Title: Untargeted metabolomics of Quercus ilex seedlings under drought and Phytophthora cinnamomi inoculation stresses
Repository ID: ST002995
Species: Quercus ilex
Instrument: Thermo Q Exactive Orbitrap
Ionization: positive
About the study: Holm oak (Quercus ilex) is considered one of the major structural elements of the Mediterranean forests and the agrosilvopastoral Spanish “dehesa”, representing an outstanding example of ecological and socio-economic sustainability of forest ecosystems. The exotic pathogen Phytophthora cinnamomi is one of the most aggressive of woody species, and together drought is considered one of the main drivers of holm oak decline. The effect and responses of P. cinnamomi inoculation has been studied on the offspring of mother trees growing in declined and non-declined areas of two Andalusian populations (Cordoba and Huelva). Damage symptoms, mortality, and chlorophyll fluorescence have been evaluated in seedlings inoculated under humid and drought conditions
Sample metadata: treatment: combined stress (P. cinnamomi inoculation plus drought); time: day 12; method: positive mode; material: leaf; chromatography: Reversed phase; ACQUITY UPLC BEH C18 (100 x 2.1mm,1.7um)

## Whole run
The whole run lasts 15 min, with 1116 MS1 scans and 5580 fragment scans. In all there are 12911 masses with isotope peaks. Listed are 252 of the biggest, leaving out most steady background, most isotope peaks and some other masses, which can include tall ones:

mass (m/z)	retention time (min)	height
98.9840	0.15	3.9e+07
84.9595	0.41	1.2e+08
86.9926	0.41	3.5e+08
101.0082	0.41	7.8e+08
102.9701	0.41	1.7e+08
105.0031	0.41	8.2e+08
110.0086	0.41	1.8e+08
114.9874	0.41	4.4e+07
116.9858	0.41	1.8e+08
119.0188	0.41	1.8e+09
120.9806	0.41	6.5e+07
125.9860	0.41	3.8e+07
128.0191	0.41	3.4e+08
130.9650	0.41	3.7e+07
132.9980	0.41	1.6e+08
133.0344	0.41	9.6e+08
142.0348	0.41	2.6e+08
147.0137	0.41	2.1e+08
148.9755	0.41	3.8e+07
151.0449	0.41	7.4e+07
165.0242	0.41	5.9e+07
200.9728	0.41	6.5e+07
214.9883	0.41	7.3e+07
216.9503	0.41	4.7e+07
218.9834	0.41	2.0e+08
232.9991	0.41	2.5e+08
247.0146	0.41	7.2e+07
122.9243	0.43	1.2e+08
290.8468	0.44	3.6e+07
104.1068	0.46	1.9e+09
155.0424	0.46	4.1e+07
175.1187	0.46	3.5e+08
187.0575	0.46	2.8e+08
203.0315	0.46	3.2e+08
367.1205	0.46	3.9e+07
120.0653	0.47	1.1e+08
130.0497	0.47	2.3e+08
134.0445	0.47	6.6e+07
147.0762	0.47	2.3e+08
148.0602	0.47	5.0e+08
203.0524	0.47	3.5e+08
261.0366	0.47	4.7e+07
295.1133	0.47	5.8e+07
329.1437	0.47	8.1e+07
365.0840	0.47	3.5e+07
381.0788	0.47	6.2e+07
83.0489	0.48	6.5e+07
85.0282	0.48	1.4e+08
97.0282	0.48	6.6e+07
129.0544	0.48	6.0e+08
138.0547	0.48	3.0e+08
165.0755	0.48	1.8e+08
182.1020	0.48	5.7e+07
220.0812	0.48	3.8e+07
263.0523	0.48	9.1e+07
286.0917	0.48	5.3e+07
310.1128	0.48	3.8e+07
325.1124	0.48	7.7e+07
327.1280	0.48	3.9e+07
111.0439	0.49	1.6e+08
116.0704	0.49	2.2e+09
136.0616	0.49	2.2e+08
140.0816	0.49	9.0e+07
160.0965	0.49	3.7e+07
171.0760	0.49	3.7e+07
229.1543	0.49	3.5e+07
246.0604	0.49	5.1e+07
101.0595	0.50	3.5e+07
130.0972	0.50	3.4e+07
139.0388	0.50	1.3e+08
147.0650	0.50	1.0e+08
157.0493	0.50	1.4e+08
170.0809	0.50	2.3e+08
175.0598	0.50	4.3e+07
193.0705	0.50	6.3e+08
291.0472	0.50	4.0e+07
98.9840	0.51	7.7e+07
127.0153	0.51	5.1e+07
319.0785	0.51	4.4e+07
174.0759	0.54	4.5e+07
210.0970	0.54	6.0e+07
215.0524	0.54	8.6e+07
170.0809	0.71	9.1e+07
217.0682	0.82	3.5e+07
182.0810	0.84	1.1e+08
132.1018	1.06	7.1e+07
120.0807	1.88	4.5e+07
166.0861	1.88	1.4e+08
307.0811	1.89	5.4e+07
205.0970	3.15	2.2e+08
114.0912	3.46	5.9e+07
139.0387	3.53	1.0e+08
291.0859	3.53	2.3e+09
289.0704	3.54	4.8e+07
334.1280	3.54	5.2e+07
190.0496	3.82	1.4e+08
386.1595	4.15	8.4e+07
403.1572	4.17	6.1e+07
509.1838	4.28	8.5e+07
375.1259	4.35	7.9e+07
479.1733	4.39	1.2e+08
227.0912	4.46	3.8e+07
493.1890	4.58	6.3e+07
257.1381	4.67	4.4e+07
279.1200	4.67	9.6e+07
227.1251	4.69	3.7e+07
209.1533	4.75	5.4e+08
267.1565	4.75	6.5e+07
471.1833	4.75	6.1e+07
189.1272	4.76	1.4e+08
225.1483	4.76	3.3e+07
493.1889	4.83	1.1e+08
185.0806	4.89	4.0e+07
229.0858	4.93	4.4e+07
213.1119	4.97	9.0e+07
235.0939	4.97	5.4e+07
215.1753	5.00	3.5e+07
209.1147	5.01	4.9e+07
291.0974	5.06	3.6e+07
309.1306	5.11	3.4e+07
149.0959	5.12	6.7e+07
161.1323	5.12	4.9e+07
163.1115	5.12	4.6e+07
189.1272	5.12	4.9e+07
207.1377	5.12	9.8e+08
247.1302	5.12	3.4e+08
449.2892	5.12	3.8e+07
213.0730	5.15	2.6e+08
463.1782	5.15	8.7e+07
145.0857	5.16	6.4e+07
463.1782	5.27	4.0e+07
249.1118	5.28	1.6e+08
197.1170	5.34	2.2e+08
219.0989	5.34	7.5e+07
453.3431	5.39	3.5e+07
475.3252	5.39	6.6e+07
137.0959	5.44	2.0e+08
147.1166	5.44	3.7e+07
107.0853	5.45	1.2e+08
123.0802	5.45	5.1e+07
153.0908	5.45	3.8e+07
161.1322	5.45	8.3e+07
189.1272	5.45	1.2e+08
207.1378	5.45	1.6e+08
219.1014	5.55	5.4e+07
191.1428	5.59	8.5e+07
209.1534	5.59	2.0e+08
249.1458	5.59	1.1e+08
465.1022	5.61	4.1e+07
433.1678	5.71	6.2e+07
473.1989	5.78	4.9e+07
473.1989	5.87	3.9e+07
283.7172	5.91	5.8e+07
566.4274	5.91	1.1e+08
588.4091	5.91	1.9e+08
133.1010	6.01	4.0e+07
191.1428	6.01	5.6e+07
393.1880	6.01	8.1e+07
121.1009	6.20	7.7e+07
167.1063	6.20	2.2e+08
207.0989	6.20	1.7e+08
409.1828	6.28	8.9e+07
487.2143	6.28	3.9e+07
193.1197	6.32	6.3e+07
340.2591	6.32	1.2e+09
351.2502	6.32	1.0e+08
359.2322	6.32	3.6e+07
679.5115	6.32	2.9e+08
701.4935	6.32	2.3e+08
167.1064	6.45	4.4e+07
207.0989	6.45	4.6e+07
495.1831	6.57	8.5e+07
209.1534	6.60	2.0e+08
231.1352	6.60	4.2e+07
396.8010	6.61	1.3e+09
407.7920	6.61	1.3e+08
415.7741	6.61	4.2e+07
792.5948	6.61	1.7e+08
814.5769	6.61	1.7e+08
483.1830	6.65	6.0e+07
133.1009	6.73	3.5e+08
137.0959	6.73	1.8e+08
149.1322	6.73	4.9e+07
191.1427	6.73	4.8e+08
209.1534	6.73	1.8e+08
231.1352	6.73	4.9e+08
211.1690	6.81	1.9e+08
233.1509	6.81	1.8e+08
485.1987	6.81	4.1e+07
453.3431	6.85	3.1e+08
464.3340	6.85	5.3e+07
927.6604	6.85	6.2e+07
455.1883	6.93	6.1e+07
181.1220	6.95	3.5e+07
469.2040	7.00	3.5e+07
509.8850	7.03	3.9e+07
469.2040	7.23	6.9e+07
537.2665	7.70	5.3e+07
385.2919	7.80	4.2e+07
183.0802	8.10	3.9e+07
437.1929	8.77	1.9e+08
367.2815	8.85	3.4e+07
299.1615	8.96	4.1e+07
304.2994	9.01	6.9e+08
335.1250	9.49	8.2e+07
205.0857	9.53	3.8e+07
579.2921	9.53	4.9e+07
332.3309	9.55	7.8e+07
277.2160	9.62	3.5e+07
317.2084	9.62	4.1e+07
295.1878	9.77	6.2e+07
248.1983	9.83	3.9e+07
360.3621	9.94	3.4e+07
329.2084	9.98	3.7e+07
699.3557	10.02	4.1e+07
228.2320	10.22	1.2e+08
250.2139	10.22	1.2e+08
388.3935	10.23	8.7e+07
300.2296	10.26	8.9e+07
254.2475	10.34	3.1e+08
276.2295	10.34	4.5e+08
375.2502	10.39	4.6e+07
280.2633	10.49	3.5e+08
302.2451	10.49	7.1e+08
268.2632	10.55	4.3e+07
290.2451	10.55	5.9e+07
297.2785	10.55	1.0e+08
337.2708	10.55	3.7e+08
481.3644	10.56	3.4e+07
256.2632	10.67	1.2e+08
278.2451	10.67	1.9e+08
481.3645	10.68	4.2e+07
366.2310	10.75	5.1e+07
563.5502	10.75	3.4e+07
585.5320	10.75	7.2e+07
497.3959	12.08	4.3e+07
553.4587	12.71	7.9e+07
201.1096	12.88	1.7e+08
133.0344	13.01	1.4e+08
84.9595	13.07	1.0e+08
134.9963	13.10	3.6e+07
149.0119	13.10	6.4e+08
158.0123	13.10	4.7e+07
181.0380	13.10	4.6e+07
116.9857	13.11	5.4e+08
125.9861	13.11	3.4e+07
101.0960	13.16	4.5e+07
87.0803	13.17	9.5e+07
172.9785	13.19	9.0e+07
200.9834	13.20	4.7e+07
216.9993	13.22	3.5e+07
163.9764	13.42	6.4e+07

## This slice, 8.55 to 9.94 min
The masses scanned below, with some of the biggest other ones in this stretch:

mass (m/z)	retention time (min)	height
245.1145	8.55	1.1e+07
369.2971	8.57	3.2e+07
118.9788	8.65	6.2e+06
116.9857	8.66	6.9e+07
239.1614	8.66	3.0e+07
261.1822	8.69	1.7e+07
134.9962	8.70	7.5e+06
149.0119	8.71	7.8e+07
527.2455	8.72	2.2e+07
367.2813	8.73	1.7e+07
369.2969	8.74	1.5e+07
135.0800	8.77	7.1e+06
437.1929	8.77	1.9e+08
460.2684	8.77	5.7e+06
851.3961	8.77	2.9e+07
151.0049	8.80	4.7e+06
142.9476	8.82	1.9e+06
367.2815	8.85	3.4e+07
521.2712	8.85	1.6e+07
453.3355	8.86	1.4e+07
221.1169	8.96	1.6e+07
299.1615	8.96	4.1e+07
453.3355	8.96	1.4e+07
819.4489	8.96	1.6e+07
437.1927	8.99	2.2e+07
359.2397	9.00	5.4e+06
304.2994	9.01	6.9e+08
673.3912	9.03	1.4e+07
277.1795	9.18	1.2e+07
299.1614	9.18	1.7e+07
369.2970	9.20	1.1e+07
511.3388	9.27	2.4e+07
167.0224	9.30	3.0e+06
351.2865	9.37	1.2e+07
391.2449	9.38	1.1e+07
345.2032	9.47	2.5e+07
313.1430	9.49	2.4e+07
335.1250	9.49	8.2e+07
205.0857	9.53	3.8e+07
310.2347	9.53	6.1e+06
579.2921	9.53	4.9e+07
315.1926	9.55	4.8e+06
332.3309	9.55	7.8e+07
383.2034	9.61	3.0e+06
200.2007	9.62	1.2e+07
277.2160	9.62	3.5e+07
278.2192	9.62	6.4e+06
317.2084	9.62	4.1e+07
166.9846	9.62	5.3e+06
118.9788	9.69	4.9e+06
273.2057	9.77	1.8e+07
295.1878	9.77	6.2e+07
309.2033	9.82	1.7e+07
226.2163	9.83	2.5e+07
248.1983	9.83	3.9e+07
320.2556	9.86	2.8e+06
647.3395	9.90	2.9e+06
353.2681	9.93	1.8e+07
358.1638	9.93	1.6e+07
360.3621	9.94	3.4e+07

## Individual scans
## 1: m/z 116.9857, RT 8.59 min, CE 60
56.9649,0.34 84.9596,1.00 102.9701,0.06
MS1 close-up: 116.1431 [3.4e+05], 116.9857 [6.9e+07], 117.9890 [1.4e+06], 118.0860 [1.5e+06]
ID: Likely inorganic or metal-containing ion.

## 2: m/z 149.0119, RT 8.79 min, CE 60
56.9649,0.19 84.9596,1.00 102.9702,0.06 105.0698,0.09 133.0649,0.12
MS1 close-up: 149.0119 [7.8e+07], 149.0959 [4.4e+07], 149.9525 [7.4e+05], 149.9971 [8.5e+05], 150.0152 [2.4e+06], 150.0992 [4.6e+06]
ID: Likely calcium adduct ion: CaC3H9O4+.

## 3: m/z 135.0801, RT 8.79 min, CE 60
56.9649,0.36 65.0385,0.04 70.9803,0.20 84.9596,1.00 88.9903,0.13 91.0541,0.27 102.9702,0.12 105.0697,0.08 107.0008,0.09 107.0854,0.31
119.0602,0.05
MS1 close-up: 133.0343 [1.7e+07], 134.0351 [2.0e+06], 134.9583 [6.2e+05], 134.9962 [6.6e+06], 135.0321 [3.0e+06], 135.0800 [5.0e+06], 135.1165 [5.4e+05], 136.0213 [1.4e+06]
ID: Composition C9H11O+; not identified further. A better scan would help confirm this. Much of the strong signal is not assigned to this ion. The spectrum may be mixed.

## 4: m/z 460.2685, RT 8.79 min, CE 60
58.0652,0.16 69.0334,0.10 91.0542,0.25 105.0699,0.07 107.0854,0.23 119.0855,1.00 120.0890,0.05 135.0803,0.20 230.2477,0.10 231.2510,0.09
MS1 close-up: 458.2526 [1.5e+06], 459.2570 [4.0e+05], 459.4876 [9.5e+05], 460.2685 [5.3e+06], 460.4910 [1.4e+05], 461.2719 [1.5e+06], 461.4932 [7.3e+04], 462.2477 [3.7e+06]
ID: Ranked ion formulas (unconfirmed): C26H38NO6+ 0.82. If C26H38NO6+: assigned product ions: 230.2477 C14H32NO+, 135.0803 C9H11O+, 119.0855 C9H11+, 107.0854 C8H11+, 105.0699 C8H9+, 91.0542 C7H7+, 69.0334 C4H5O+, 58.0652 C3H8N+. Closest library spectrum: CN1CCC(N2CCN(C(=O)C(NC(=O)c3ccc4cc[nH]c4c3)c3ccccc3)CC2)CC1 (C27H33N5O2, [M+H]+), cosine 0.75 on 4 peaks; too weak to name it.

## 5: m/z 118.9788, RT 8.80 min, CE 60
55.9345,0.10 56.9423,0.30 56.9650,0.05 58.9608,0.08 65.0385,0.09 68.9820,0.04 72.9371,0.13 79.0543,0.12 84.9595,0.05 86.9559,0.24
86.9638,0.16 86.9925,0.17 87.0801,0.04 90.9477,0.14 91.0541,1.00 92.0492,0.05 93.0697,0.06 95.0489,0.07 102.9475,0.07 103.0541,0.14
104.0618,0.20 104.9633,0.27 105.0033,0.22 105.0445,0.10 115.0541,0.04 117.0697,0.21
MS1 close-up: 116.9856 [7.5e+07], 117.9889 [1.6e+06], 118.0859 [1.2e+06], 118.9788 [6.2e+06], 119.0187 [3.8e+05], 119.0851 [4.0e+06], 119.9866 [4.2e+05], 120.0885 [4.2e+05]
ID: Likely inorganic or metal-containing ion. The spectrum may be mixed.

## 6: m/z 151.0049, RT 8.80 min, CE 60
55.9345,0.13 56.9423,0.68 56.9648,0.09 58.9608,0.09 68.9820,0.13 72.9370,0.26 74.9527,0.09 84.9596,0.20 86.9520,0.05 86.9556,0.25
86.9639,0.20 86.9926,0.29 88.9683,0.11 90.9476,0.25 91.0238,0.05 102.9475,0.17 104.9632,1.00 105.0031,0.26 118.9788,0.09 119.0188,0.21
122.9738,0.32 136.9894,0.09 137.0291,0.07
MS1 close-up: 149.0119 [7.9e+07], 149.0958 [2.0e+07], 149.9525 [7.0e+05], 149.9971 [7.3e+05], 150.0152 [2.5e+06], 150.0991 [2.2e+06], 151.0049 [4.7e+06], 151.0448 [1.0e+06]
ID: Likely inorganic or metal-containing ion.

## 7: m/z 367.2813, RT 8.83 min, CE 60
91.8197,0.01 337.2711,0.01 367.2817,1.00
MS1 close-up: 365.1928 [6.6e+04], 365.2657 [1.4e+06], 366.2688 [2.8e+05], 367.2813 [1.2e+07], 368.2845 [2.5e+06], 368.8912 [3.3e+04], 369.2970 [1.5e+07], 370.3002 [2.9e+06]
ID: Best ion formula, uncertain: C20H40NaO4+. A better scan would help confirm this.

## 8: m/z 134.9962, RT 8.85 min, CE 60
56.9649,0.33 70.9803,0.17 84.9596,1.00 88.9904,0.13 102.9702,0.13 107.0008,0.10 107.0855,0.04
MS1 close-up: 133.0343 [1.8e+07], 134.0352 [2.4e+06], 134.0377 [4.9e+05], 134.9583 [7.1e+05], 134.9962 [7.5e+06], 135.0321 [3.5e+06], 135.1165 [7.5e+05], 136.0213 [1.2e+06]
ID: Likely calcium adduct ion: CaC2H7O4+.

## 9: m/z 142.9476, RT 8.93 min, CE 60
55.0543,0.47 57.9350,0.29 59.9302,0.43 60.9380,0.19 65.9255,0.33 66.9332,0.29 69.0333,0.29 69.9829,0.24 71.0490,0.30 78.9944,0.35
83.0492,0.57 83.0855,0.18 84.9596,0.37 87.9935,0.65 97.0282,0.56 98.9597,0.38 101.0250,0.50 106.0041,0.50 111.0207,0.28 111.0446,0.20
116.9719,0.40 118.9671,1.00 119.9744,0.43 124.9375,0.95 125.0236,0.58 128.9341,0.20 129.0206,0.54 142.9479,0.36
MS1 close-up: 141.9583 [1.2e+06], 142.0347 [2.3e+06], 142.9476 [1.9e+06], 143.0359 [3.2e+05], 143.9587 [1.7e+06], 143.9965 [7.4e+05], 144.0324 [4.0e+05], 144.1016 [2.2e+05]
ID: Losses from the precursor: H2O to 124.9375.

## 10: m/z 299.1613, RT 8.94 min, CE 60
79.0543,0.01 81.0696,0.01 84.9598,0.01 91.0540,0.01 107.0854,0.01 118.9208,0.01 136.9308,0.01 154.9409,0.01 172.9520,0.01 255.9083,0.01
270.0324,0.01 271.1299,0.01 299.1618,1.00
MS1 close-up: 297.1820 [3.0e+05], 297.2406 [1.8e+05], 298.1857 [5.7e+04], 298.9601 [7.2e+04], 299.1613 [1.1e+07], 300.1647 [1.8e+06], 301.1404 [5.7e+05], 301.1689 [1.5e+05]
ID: Composition C17H24NaO3+; not identified further. Another ion of the same compound would help confirm this.

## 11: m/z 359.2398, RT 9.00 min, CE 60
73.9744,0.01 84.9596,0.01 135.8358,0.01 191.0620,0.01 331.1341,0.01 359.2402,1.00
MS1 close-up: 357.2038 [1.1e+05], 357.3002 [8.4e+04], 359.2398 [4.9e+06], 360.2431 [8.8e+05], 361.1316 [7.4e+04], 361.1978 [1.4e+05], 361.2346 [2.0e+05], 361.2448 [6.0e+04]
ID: Composition C17H36NaO6+; not identified further. Another ion of the same compound would help confirm this.

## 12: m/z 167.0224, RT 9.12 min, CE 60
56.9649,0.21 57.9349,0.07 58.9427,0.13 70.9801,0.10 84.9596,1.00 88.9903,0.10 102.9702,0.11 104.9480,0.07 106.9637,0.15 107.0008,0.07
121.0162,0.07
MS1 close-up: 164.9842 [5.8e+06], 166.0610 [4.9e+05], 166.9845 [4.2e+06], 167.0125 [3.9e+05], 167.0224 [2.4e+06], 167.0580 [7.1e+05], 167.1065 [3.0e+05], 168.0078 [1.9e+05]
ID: Likely inorganic or metal-containing ion. The spectrum may be mixed.

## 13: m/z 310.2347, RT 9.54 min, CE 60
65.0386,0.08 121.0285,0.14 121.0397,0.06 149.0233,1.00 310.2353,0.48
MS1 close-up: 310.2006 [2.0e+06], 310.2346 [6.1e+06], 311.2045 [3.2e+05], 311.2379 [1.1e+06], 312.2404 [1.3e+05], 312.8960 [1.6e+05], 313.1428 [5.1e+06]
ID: By mass alone: 65.0386 C5H5+. Ranked ion formulas (unconfirmed): C16H33NNaO3+ 0.24.

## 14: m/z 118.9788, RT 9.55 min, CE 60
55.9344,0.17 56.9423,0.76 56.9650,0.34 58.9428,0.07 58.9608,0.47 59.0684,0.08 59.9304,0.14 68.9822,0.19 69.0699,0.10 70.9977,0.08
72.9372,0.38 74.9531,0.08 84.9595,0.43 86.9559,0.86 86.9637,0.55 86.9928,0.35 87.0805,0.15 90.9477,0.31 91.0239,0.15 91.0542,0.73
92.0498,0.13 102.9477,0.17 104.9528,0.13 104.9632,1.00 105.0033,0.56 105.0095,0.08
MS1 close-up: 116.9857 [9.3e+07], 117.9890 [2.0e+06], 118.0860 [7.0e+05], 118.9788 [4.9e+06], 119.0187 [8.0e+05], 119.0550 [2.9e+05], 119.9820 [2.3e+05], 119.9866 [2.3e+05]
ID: Likely inorganic or metal-containing ion.

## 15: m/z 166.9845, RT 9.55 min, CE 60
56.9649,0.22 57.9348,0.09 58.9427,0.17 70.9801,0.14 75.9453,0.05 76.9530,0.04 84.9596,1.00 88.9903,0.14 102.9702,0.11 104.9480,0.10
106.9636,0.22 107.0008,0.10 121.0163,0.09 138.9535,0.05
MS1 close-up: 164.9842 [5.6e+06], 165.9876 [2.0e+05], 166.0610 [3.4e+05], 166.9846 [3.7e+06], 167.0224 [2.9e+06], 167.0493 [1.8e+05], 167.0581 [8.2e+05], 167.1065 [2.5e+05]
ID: Likely inorganic or metal-containing ion. The spectrum may be mixed.

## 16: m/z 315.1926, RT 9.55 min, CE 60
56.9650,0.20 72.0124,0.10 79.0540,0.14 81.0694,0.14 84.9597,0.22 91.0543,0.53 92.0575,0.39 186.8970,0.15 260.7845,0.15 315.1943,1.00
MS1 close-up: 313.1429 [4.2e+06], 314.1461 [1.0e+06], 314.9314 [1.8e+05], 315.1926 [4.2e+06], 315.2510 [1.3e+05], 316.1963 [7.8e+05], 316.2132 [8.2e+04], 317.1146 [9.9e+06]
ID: Composition C18H28NaO3+; not identified further. Another ion of the same compound would help confirm this.

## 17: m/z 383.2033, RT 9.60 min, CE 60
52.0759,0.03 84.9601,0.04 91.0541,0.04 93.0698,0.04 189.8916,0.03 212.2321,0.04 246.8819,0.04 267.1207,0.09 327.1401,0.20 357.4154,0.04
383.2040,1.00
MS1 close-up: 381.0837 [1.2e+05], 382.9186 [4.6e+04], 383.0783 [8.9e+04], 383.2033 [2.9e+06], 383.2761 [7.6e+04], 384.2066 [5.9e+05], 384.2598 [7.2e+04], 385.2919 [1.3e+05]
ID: Best ion formula, uncertain: C18H32NaO7+.

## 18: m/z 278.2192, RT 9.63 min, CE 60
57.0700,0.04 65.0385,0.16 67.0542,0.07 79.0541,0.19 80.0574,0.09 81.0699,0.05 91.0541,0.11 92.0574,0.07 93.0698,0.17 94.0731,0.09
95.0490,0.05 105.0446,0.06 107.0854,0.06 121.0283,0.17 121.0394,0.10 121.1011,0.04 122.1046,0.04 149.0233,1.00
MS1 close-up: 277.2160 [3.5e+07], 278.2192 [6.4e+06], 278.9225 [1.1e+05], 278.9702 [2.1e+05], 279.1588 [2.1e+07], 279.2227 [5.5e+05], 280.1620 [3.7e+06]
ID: Composition C18H29O2+; not identified further. The selected precursor is its M+1 isotope peak.

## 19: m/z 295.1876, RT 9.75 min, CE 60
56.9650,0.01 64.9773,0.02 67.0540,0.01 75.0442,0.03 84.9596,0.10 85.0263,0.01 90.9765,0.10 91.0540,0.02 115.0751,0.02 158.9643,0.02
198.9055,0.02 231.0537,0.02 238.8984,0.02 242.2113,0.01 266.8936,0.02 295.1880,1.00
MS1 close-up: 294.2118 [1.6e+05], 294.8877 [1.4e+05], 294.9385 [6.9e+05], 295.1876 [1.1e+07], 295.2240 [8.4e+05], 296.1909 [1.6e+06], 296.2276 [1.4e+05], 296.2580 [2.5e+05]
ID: Composition C15H28NaO4+; not identified further. Another ion of the same compound would help confirm this.

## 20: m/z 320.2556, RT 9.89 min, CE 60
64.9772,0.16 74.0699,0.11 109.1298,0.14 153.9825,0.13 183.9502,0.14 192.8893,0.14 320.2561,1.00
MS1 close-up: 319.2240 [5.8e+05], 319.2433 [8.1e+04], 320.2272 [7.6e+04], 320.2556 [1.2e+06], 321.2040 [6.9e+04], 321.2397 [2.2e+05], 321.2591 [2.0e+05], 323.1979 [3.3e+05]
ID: Composition C18H35NNaO2+; not identified further. Another ion of the same compound would help confirm this.

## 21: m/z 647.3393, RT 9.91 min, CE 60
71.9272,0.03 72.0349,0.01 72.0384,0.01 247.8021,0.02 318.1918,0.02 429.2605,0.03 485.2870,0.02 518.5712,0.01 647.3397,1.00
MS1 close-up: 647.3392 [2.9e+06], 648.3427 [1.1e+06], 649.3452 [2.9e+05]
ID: Composition C33H52NaO11+; not identified further. A better scan would help confirm this.

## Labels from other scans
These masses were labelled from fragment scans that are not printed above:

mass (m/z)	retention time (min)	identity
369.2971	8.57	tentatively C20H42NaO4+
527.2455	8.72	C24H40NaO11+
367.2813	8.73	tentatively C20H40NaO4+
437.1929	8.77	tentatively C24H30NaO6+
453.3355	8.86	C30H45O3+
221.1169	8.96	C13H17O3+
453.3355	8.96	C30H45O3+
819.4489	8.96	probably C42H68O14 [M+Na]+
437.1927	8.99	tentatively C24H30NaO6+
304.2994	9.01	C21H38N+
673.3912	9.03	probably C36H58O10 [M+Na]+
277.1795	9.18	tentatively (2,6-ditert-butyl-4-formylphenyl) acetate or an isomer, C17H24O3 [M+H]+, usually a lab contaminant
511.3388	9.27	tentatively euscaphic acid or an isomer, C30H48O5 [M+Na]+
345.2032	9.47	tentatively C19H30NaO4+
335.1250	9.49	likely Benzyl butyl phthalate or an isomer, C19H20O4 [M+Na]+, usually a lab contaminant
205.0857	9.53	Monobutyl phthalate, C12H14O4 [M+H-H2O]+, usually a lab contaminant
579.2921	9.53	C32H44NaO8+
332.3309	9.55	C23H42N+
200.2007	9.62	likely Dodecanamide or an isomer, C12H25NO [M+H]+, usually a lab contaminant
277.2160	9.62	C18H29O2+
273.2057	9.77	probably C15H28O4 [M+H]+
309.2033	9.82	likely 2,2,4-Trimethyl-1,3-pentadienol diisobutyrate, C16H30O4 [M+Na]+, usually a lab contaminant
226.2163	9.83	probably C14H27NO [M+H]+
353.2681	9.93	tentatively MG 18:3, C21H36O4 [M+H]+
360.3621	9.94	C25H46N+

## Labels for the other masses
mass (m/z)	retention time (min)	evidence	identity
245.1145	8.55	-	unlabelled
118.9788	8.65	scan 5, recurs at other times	probably an inorganic or metal-containing ion (perhaps background, or a peak's tail)
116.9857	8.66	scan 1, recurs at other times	probably an inorganic or metal-containing ion (perhaps background, or a peak's tail)
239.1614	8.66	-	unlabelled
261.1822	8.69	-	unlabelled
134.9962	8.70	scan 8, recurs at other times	probably a calcium adduct ion (perhaps background, or a peak's tail)
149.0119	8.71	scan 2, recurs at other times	probably a calcium adduct ion (perhaps background, or a peak's tail)
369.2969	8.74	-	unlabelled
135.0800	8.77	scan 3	probably C9H11O+ (the spectrum may be mixed)
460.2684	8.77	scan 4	unlabelled
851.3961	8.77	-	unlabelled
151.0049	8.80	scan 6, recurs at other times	probably an inorganic or metal-containing ion (perhaps background, or a peak's tail)
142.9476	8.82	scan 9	unlabelled
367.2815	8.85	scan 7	tentatively C20H40NaO4+
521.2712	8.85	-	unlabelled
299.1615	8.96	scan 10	probably C17H24NaO3+
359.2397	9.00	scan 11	probably C17H36NaO6+
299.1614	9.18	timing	probably [M+Na]+ of the molecule that gives 277.1795 (tentatively (2,6-ditert-butyl-4-formylphenyl) acetate or an isomer), usually a lab contaminant
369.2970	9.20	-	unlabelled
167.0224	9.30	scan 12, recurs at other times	probably an inorganic or metal-containing ion (perhaps background, or a peak's tail)
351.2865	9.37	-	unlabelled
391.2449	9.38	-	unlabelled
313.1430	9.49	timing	probably [M+H]+ of the molecule that gives 335.1250 (likely Benzyl butyl phthalate or an isomer), usually a lab contaminant
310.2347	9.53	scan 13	unlabelled
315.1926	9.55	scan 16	probably C18H28NaO3+
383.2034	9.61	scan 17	tentatively C18H32NaO7+
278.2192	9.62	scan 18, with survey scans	probably an isotope peak of 277.2160
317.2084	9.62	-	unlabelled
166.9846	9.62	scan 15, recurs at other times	probably an inorganic or metal-containing ion (perhaps background, or a peak's tail)
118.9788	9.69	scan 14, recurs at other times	probably an inorganic or metal-containing ion (perhaps background, or a peak's tail)
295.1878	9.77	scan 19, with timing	probably [M+Na]+ of the molecule that gives 273.2057 (C15H28O4)
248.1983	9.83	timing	probably [M+Na]+ of the molecule that gives 226.2163 (C14H27NO)
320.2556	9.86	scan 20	probably C18H35NNaO2+
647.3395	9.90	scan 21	probably C33H52NaO11+
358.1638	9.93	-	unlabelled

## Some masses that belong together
- At 9.18 min, 2 masses probably come from one molecule, tentatively (2,6-ditert-butyl-4-formylphenyl) acetate or an isomer (C17H24O3), usually a lab contaminant: 277.1795 [M+H]+ and 299.1614 [M+Na]+.
- At 9.49 min, 2 masses probably come from one molecule, likely Benzyl butyl phthalate or an isomer (C19H20O4), usually a lab contaminant: 335.1250 [M+Na]+ and 313.1430 [M+H]+.
- At 9.77 min, 2 masses probably come from one molecule, C15H28O4: 273.2057 [M+H]+ and 295.1878 [M+Na]+.
- At 9.83 min, 2 masses probably come from one molecule, C14H27NO: 226.2163 [M+H]+ and 248.1983 [M+Na]+.